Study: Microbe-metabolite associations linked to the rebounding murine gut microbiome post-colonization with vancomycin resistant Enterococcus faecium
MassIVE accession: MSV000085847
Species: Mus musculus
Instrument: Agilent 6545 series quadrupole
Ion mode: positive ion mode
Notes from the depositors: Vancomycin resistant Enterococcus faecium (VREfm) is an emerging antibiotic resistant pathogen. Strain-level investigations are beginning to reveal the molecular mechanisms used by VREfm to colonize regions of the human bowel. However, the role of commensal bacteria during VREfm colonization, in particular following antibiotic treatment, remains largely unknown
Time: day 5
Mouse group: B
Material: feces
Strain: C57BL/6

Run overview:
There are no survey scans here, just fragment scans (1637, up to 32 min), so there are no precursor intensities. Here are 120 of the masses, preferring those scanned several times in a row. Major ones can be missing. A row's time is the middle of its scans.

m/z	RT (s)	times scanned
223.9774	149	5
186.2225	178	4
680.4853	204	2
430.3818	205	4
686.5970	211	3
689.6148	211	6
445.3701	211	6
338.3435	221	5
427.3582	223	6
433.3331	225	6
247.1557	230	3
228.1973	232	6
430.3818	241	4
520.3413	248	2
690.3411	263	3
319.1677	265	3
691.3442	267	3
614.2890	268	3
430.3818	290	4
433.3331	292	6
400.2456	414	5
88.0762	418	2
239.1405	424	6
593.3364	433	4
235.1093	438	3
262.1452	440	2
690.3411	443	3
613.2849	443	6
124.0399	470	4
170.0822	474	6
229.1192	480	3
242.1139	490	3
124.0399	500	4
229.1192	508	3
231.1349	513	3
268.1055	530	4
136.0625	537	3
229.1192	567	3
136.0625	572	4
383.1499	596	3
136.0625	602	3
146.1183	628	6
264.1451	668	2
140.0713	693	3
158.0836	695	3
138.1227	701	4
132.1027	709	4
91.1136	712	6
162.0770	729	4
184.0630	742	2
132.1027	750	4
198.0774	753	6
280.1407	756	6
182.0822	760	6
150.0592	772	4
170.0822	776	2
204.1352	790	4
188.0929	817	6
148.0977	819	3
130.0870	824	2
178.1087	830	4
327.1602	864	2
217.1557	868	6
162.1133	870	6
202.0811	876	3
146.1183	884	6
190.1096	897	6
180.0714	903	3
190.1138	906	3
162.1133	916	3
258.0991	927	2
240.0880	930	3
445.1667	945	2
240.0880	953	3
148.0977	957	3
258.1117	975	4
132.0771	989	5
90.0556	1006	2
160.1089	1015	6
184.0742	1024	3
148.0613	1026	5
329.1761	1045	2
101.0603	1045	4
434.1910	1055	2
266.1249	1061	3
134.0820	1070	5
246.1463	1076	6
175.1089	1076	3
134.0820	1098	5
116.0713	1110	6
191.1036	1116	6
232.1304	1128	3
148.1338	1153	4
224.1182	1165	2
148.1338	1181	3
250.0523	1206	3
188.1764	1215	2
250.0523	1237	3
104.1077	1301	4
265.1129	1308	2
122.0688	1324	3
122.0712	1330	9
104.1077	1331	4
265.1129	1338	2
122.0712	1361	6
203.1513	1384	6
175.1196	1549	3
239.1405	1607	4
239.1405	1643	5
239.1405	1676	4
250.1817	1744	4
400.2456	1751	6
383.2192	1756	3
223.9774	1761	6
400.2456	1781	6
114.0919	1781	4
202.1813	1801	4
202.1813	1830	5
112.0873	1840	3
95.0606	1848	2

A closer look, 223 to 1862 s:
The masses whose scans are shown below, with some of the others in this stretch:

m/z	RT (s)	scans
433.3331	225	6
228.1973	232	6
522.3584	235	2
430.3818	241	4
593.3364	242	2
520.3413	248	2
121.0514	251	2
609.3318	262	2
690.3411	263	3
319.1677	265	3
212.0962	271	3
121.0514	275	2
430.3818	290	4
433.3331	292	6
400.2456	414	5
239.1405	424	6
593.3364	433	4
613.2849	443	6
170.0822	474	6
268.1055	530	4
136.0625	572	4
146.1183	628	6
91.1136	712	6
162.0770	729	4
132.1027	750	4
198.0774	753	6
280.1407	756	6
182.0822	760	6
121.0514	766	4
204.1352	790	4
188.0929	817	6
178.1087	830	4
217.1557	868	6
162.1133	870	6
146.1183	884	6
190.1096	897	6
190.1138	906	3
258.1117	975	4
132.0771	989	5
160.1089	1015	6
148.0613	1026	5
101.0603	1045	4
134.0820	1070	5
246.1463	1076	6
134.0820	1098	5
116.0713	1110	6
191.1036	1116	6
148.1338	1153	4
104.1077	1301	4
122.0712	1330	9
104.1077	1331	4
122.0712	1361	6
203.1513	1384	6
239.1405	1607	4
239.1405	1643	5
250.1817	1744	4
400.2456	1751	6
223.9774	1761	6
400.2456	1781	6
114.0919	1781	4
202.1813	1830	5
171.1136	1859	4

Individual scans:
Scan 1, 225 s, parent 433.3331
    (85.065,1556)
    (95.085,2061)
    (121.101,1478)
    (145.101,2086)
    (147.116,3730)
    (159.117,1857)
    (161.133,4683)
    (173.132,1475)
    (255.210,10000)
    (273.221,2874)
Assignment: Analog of Tigogenin (CC1CCC2(OC1)OC1CC3C4CCC5CC(O)CCC5(C)C4CCC3(C)C1C2C); mass difference +15.9949, +O. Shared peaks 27, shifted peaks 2. Formula C27H44O4, [M+H]+. Likely change: an extra oxygen (hydroxylated or oxidized form). The link is tentative.
Peaks:
85.065 = C5H9O+
95.085 = C7H11+
121.101 = C9H13+
145.101 = C11H13+
147.116 = C11H15+
159.117 = C12H15+
161.133 = C12H17+
173.132 = C13H17+
255.210 = C19H27+
273.221 = C19H29O+

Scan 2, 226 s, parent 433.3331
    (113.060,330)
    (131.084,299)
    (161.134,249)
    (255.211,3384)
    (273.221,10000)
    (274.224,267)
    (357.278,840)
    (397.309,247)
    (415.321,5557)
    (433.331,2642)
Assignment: The ion is C27H45O4+. Confidence 1.00.
Peaks:
255.211 = C19H27+
273.221 = C19H29O+
357.278 = C24H37O2+ (C3H8O2 lost)
415.321 = C27H43O3+ (H2O lost)
433.331 = C27H45O4+ (precursor)

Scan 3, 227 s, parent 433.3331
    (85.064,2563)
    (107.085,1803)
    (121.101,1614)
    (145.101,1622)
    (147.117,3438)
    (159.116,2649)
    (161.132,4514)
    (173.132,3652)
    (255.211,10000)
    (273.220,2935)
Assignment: Ion C27H45O4+, likely [M+H]+ of C27H44O4; structure open. Confidence 0.99.
Peaks:
85.064 = C5H9O+
107.085 = C8H11+
121.101 = C9H13+
145.101 = C11H13+
147.117 = C11H15+
159.116 = C12H15+
161.132 = C12H17+
173.132 = C13H17+
255.211 = C19H27+
273.220 = C19H29O+

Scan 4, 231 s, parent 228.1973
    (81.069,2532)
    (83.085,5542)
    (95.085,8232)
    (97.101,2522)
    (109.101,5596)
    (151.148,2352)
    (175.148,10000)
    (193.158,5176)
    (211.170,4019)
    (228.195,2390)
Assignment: The ion is C13H26NO2+. Confidence 1.00. Class: Fatty Acyls.
Peaks:
81.069 = C6H9+
83.085 = C6H11+
95.085 = C7H11+
97.101 = C7H13+
109.101 = C8H13+
151.148 = C11H19+ (C2H7NO2 lost)
175.148 = C13H19+ (2 H2O + NH3 lost)
193.158 = C13H21O+ (H2O + NH3 lost)
211.170 = C13H23O2+ (NH3 lost)
228.195 = C13H26NO2+ (precursor)

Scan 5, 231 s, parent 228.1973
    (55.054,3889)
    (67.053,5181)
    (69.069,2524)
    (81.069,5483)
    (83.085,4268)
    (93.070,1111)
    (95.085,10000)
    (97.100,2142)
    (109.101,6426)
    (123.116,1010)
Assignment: The ion is C13H26NO2+. Confidence 1.00.
Peaks:
55.054 = C4H7+
67.053 = C5H7+
69.069 = C5H9+
81.069 = C6H9+
83.085 = C6H11+
93.070 = C7H9+
95.085 = C7H11+
97.100 = C7H13+
109.101 = C8H13+
123.116 = C9H15+

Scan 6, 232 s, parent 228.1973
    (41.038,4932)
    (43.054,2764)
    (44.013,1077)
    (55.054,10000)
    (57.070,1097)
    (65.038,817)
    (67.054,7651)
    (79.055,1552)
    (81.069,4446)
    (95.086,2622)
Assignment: Ion C13H26NO2+, likely [M+H]+ of C13H25NO2; structure open. Confidence 0.98.
Ranked candidates for C13H25NO2 [M+H]+:
13-oxotridecanamide, NC(=O)CCCCCCCCCCCC=O: 0.19
12-oxotridecanamide, CC(=O)CCCCCCCCCCC(N)=O: 0.06
none of these: 0.75
Peaks:
41.038 = C3H5+
43.054 = C3H7+
44.013 = CH2NO+
55.054 = C4H7+
57.070 = C4H9+
65.038 = C5H5+
67.054 = C5H7+
79.055 = C6H7+
81.069 = C6H9+
95.086 = C7H11+

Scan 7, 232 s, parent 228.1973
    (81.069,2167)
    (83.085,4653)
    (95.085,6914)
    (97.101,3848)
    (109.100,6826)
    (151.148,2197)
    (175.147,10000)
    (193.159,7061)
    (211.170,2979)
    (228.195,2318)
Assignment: The ion is C13H26NO2+. Confidence 1.00. Class: Fatty Acyls.
Peaks:
81.069 = C6H9+
83.085 = C6H11+
95.085 = C7H11+
97.101 = C7H13+
109.100 = C8H13+
151.148 = C11H19+ (C2H7NO2 lost)
175.147 = C13H19+ (2 H2O + NH3 lost)
193.159 = C13H21O+ (H2O + NH3 lost)
211.170 = C13H23O2+ (NH3 lost)
228.195 = C13H26NO2+ (precursor)

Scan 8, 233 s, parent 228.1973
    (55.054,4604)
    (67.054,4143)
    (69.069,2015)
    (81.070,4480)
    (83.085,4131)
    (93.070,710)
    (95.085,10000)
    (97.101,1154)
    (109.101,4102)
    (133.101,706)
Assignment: The ion is C13H26NO2+. Confidence 1.00.
Peaks:
55.054 = C4H7+
67.054 = C5H7+
69.069 = C5H9+
81.070 = C6H9+
83.085 = C6H11+
93.070 = C7H9+
95.085 = C7H11+
97.101 = C7H13+
109.101 = C8H13+
133.101 = C10H13+

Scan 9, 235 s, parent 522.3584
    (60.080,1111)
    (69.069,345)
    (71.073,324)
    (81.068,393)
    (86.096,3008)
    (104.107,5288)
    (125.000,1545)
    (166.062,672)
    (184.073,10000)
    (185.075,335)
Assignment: Lipid: LPC 18:1 (C26H52NO7P, [M+H]+).
Peaks:
60.080 = C3H10N+
86.096 = C5H12N+
104.107 = C5H14NO+
125.000 = C2H6O4P+
184.073 = C5H15NO4P+

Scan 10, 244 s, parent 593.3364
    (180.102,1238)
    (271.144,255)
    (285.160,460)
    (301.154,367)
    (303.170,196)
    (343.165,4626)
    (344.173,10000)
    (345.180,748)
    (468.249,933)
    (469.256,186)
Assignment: Ion C33H45N4O6+, likely [M+H]+ of C33H44N4O6; structure open. Confidence 0.99. Class: Tetrapyrroles and derivatives.
Ranked candidates for C33H44N4O6 [M+H]+:
Urobilinogen, CCC1=C(C)C(Cc2[nH]c(Cc3[nH]c(CC4NC(=O)C(C)=C4CC)c(C)c3CCC(=O)O)c(CCC(=O)O)c2C)NC1=O: 0.56
CCC=C(C)C(Cc1[nH]c(C=C2N=C(CC3NC(=O)C(C)=C3CC)C(C)=C2CCC(=O)O)c(CCC(=O)O)c1C)NC=O: 0.05
none of these: 0.39
Peaks:
180.102 = C10H14NO2+
285.160 = C17H21N2O2+
343.165 = C19H23N2O4+
344.173 = C19H24N2O4+•
345.180 = C19H25N2O4+
468.249 = C26H34N3O5+

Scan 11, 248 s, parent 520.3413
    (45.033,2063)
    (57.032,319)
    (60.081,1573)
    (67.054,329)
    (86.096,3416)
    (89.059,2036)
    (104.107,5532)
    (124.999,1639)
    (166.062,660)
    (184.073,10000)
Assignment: LPC 18:2, C26H50NO7P, [M+H]+; lysophosphatidylcholine by its class-specific fragments. Double-bond position and branching are not determined.
Peaks:
45.033 = C2H5O+
60.081 = C3H10N+
86.096 = C5H12N+
104.107 = C5H14NO+
124.999 = C2H6O4P+
166.062 = C5H13NO3P+
184.073 = C5H15NO4P+

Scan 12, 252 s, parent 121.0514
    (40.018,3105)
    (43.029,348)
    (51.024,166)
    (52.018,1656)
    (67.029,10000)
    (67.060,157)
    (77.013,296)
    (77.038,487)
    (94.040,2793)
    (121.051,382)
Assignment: [M+H]+, C5H4N4, c1ncc2nc[nH]c2n1, Purine [level 2]. Belongs to Organoheterocyclic compounds / Imidazopyrimidines.
Peaks:
40.018 = C2H2N+ (C3H3N3 lost)
52.018 = C3H2N+ (C2H3N3 lost)
67.029 = C3H3N2+ (C2H2N2 lost)
94.040 = C4H4N3+ (HCN lost)
121.051 = C5H5N4+ (precursor)

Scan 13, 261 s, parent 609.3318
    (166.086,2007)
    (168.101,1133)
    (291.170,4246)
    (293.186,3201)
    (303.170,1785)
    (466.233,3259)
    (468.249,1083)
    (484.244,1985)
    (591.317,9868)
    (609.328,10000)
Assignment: Ion C33H45N4O7+, likely [M+H]+ of C33H44N4O7; structure open. Confidence 0.96. Class: Tetrapyrroles and derivatives.
Ranked candidates for C33H44N4O7 [M+H]+:
CC=C1C(=O)NC(Cc2[nH]c(Cc3[nH]c(=CC4NC(=O)C(C)C4CC)c(=CO)c3CCC(=O)O)c(CCC(=O)O)c2C)C1C: 0.07
CC=C1C(=O)NC(Cc2[nH]c(Cc3[nH]c(C=C4NC(=O)C(C)C4CC)c(C)c3CCC(=O)O)c(CCC(=O)O)c2CO)C1C: 0.07
CCC1=C(C)C(O)(Cc2[nH]c(Cc3[nH]c(C=C4NC(=O)C(C)C4CC)c(C)c3CCC(=O)O)c(CCC(=O)O)c2C)NC1=O: 0.06
CC=C1C(=O)NC(Cc2[nH]c(Cc3[nH]c(C=C4C(CC)C(C)C5(O)ON45)c(C)c3CCC(=O)O)c(CCC(=O)O)c2C)C1C: 0.04
none of these: 0.76
Peaks:
166.086 = C9H12NO2+
168.101 = C9H14NO2+
291.170 = C16H23N2O3+
293.186 = C16H25N2O3+
303.170 = C17H23N2O3+
466.233 = C26H32N3O5+
468.249 = C26H34N3O5+
484.244 = C26H34N3O6+
591.317 = C33H43N4O6+ (H2O lost)
609.328 = C33H45N4O7+ (precursor)

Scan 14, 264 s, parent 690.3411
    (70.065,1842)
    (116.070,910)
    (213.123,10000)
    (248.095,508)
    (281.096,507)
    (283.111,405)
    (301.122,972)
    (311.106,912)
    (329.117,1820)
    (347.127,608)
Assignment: The ion is C30H52N5O11S+. Confidence 0.91.
Peaks:
70.065 = C4H8N+
116.070 = C5H10NO2+
213.123 = C10H17N2O3+

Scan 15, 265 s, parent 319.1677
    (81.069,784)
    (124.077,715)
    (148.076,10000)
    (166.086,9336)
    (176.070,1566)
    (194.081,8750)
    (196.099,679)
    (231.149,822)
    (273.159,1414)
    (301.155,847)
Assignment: Ion C17H23N2O4+, likely [M+H]+ of C17H22N2O4; structure open. Confidence 0.91.
Peaks:
81.069 = C6H9+
148.076 = C9H10NO+
166.086 = C9H12NO2+
176.070 = C10H10NO2+
194.081 = C10H12NO3+
231.149 = C14H19N2O+ (C3H4O3 lost)
273.159 = C16H21N2O2+ (CH2O2 lost)
301.155 = C17H21N2O3+ (H2O lost)

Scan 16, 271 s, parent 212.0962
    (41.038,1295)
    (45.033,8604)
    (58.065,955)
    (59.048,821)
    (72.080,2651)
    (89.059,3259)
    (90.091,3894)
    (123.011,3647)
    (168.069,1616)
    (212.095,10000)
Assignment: The ion is C7H18NO4S+. Confidence 0.98. Class: Organic sulfonic acids and derivatives.
Peaks:
41.038 = C3H5+
45.033 = C2H5O+
58.065 = C3H8N+
59.048 = C3H7O+
72.080 = C4H10N+
89.059 = C4H9O2+
90.091 = C4H12NO+
123.011 = C3H7O3S+ (C4H11NO lost)
168.069 = C5H14NO3S+ (C2H4O lost)
212.095 = C7H18NO4S+ (precursor)

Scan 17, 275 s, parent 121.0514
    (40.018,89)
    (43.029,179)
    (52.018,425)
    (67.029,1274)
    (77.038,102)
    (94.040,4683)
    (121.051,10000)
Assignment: [M+H]+, C5H4N4, [nH]1cnc2cncnc12, Purine [level 2]. Belongs to Organoheterocyclic compounds > Imidazopyrimidines.
Peaks:
40.018 = C2H2N+ (C3H3N3 lost)
52.018 = C3H2N+ (C2H3N3 lost)
67.029 = C3H3N2+ (C2H2N2 lost)
94.040 = C4H4N3+ (HCN lost)
121.051 = C5H5N4+ (precursor)

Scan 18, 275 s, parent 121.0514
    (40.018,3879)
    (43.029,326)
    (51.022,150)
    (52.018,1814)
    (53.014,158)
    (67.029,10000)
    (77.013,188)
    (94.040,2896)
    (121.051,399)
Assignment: Neutral formula C5H4N4 ([M+H]+); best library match Purine, SMILES c1ncc2nc[nH]c2n1. Belongs to Imidazopyrimidines.
Peaks:
40.018 = C2H2N+ (C3H3N3 lost)
52.018 = C3H2N+ (C2H3N3 lost)
67.029 = C3H3N2+ (C2H2N2 lost)
94.040 = C4H4N3+ (HCN lost)
121.051 = C5H5N4+ (precursor)

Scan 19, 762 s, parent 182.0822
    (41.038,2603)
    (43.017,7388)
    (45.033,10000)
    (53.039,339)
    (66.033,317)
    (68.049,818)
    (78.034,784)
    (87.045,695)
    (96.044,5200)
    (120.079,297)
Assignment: Ion formula probably C9H12NO3+. Confidence 0.60.
Ranked candidates for C9H12NO3 [M]+:
O=C(O)CCC[n+]1cccc(O)c1 (in silico): 0.18
none of these: 0.82
Peaks:
41.038 = C3H5+
43.017 = C2H3O+
45.033 = C2H5O+
68.049 = C4H6N+
78.034 = C5H4N+
87.045 = C4H7O2+ (C5H5NO lost)
96.044 = C5H6NO+ (C4H6O2 lost)

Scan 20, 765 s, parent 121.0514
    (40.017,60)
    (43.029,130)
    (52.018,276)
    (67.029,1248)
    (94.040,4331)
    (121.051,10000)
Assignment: C5H4N4, seen as [M+H]+. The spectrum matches Purine, c1ncc2nc[nH]c2n1 (MSI level 2). Class: Organoheterocyclic compounds / Imidazopyrimidines.
Peaks:
40.017 = C2H2N+ (C3H3N3 lost)
52.018 = C3H2N+ (C2H3N3 lost)
67.029 = C3H3N2+ (C2H2N2 lost)
94.040 = C4H4N3+ (HCN lost)
121.051 = C5H5N4+ (precursor)

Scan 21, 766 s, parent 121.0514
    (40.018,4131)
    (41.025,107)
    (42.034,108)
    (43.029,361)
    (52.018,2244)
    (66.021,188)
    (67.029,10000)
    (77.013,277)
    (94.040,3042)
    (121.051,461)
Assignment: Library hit: Purine; C5H4N4; [M+H]+; [nH]1cnc2cncnc12. Class: Organoheterocyclic compounds / Imidazopyrimidines.
Peaks:
40.018 = C2H2N+ (C3H3N3 lost)
52.018 = C3H2N+ (C2H3N3 lost)
67.029 = C3H3N2+ (C2H2N2 lost)
94.040 = C4H4N3+ (HCN lost)
121.051 = C5H5N4+ (precursor)

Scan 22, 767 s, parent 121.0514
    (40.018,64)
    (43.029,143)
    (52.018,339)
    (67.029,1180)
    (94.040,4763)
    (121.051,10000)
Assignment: Purine, C5H4N4, [M+H]+, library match (level 2). SMILES c1ncnc2[nH]cnc12. Belongs to Imidazopyrimidines.
Peaks:
40.018 = C2H2N+ (C3H3N3 lost)
52.018 = C3H2N+ (C2H3N3 lost)
67.029 = C3H3N2+ (C2H2N2 lost)
94.040 = C4H4N3+ (HCN lost)
121.051 = C5H5N4+ (precursor)

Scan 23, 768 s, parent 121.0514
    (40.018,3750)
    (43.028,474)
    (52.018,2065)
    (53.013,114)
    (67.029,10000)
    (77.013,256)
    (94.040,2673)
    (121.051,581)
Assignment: [M+H]+, C5H4N4, c1ncc2nc[nH]c2n1, Purine [level 2]. Class: Organoheterocyclic compounds / Imidazopyrimidines.
Peaks:
40.018 = C2H2N+ (C3H3N3 lost)
52.018 = C3H2N+ (C2H3N3 lost)
67.029 = C3H3N2+ (C2H2N2 lost)
94.040 = C4H4N3+ (HCN lost)
121.051 = C5H5N4+ (precursor)

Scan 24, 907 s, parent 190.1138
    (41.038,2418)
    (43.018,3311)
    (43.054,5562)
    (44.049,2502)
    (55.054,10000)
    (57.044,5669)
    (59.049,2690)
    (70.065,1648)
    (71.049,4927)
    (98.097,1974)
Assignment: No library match. No confident formula. Low-mass fragments fit 57.044 C2H5N2+.

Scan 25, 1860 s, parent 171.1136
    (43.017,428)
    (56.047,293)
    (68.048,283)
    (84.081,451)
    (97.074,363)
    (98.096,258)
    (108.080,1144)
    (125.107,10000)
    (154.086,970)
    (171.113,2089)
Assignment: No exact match. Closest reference: Levetiracetam acid, CCC(C(=O)O)N1CCCC1=O ([M+H]+ 172.0968), shifted by -0.9840 (+HN -O). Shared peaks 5, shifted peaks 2. So [M+H]+ of C8H14N2O2. The link is tentative.
Peaks:
98.096 = C6H12N+ (C2H3NO2 lost)
125.107 = C7H13N2+ (CH2O2 lost)
154.086 = C8H12NO2+ (NH3 lost)
171.113 = C8H15N2O2+ (precursor)

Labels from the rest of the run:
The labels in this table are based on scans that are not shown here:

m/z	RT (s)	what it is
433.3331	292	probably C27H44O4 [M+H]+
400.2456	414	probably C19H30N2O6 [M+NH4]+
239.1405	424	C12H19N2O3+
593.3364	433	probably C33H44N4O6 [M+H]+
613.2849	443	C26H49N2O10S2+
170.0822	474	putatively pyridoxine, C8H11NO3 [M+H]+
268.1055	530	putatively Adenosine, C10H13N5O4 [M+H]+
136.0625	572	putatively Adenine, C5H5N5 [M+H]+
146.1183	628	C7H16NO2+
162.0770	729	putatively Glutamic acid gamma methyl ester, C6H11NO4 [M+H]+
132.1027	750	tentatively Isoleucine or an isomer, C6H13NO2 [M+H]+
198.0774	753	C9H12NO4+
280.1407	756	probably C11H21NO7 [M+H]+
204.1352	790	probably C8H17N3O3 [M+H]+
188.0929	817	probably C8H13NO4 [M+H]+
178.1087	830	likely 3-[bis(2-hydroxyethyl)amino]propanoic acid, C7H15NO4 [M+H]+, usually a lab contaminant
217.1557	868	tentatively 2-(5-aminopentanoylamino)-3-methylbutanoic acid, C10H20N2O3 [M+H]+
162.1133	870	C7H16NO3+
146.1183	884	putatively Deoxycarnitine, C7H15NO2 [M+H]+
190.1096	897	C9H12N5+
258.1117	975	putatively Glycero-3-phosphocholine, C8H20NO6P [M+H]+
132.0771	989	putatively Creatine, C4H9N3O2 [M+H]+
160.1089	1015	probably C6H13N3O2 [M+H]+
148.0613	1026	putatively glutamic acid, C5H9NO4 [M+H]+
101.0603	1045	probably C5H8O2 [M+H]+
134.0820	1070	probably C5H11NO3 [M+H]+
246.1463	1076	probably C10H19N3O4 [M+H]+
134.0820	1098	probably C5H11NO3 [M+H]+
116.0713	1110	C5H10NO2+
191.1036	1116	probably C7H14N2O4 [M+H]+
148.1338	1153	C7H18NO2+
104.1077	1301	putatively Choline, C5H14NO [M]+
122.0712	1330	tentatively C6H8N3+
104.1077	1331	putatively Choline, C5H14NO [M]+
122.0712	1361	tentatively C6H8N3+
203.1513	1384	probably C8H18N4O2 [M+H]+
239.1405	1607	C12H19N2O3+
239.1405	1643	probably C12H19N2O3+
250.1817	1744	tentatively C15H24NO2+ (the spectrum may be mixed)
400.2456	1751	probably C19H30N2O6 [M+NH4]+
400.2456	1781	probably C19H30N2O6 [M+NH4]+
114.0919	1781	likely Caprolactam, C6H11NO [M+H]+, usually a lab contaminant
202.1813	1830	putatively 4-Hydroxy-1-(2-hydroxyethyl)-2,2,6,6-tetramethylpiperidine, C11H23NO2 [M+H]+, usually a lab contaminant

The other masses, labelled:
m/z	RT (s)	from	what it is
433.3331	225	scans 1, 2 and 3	probably C27H44O4 [M+H]+
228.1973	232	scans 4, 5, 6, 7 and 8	probably C13H25NO2 [M+H]+
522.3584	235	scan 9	LPC 18:1, C26H52NO7P [M+H]+
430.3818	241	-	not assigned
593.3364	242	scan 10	probably C33H44N4O6 [M+H]+
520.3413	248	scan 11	LPC 18:2, C26H50NO7P [M+H]+
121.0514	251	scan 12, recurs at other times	putatively Purine, C5H4N4 [M+H]+ (perhaps background, or a peak's tail)
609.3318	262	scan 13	probably C33H44N4O7 [M+H]+
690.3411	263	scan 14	C30H52N5O11S+
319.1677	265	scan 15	probably C17H22N2O4 [M+H]+
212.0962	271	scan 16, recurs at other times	C7H18NO4S+ (perhaps background, or a peak's tail)
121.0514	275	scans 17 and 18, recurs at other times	putatively Purine, C5H4N4 [M+H]+ (perhaps background, or a peak's tail)
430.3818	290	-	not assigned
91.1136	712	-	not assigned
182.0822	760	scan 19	tentatively C9H12NO3+
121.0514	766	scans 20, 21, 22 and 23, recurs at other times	putatively Purine, C5H4N4 [M+H]+ (perhaps background, or a peak's tail)
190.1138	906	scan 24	not assigned
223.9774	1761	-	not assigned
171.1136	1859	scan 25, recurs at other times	probably C8H14N2O2 [M+H]+ (perhaps background, or a peak's tail)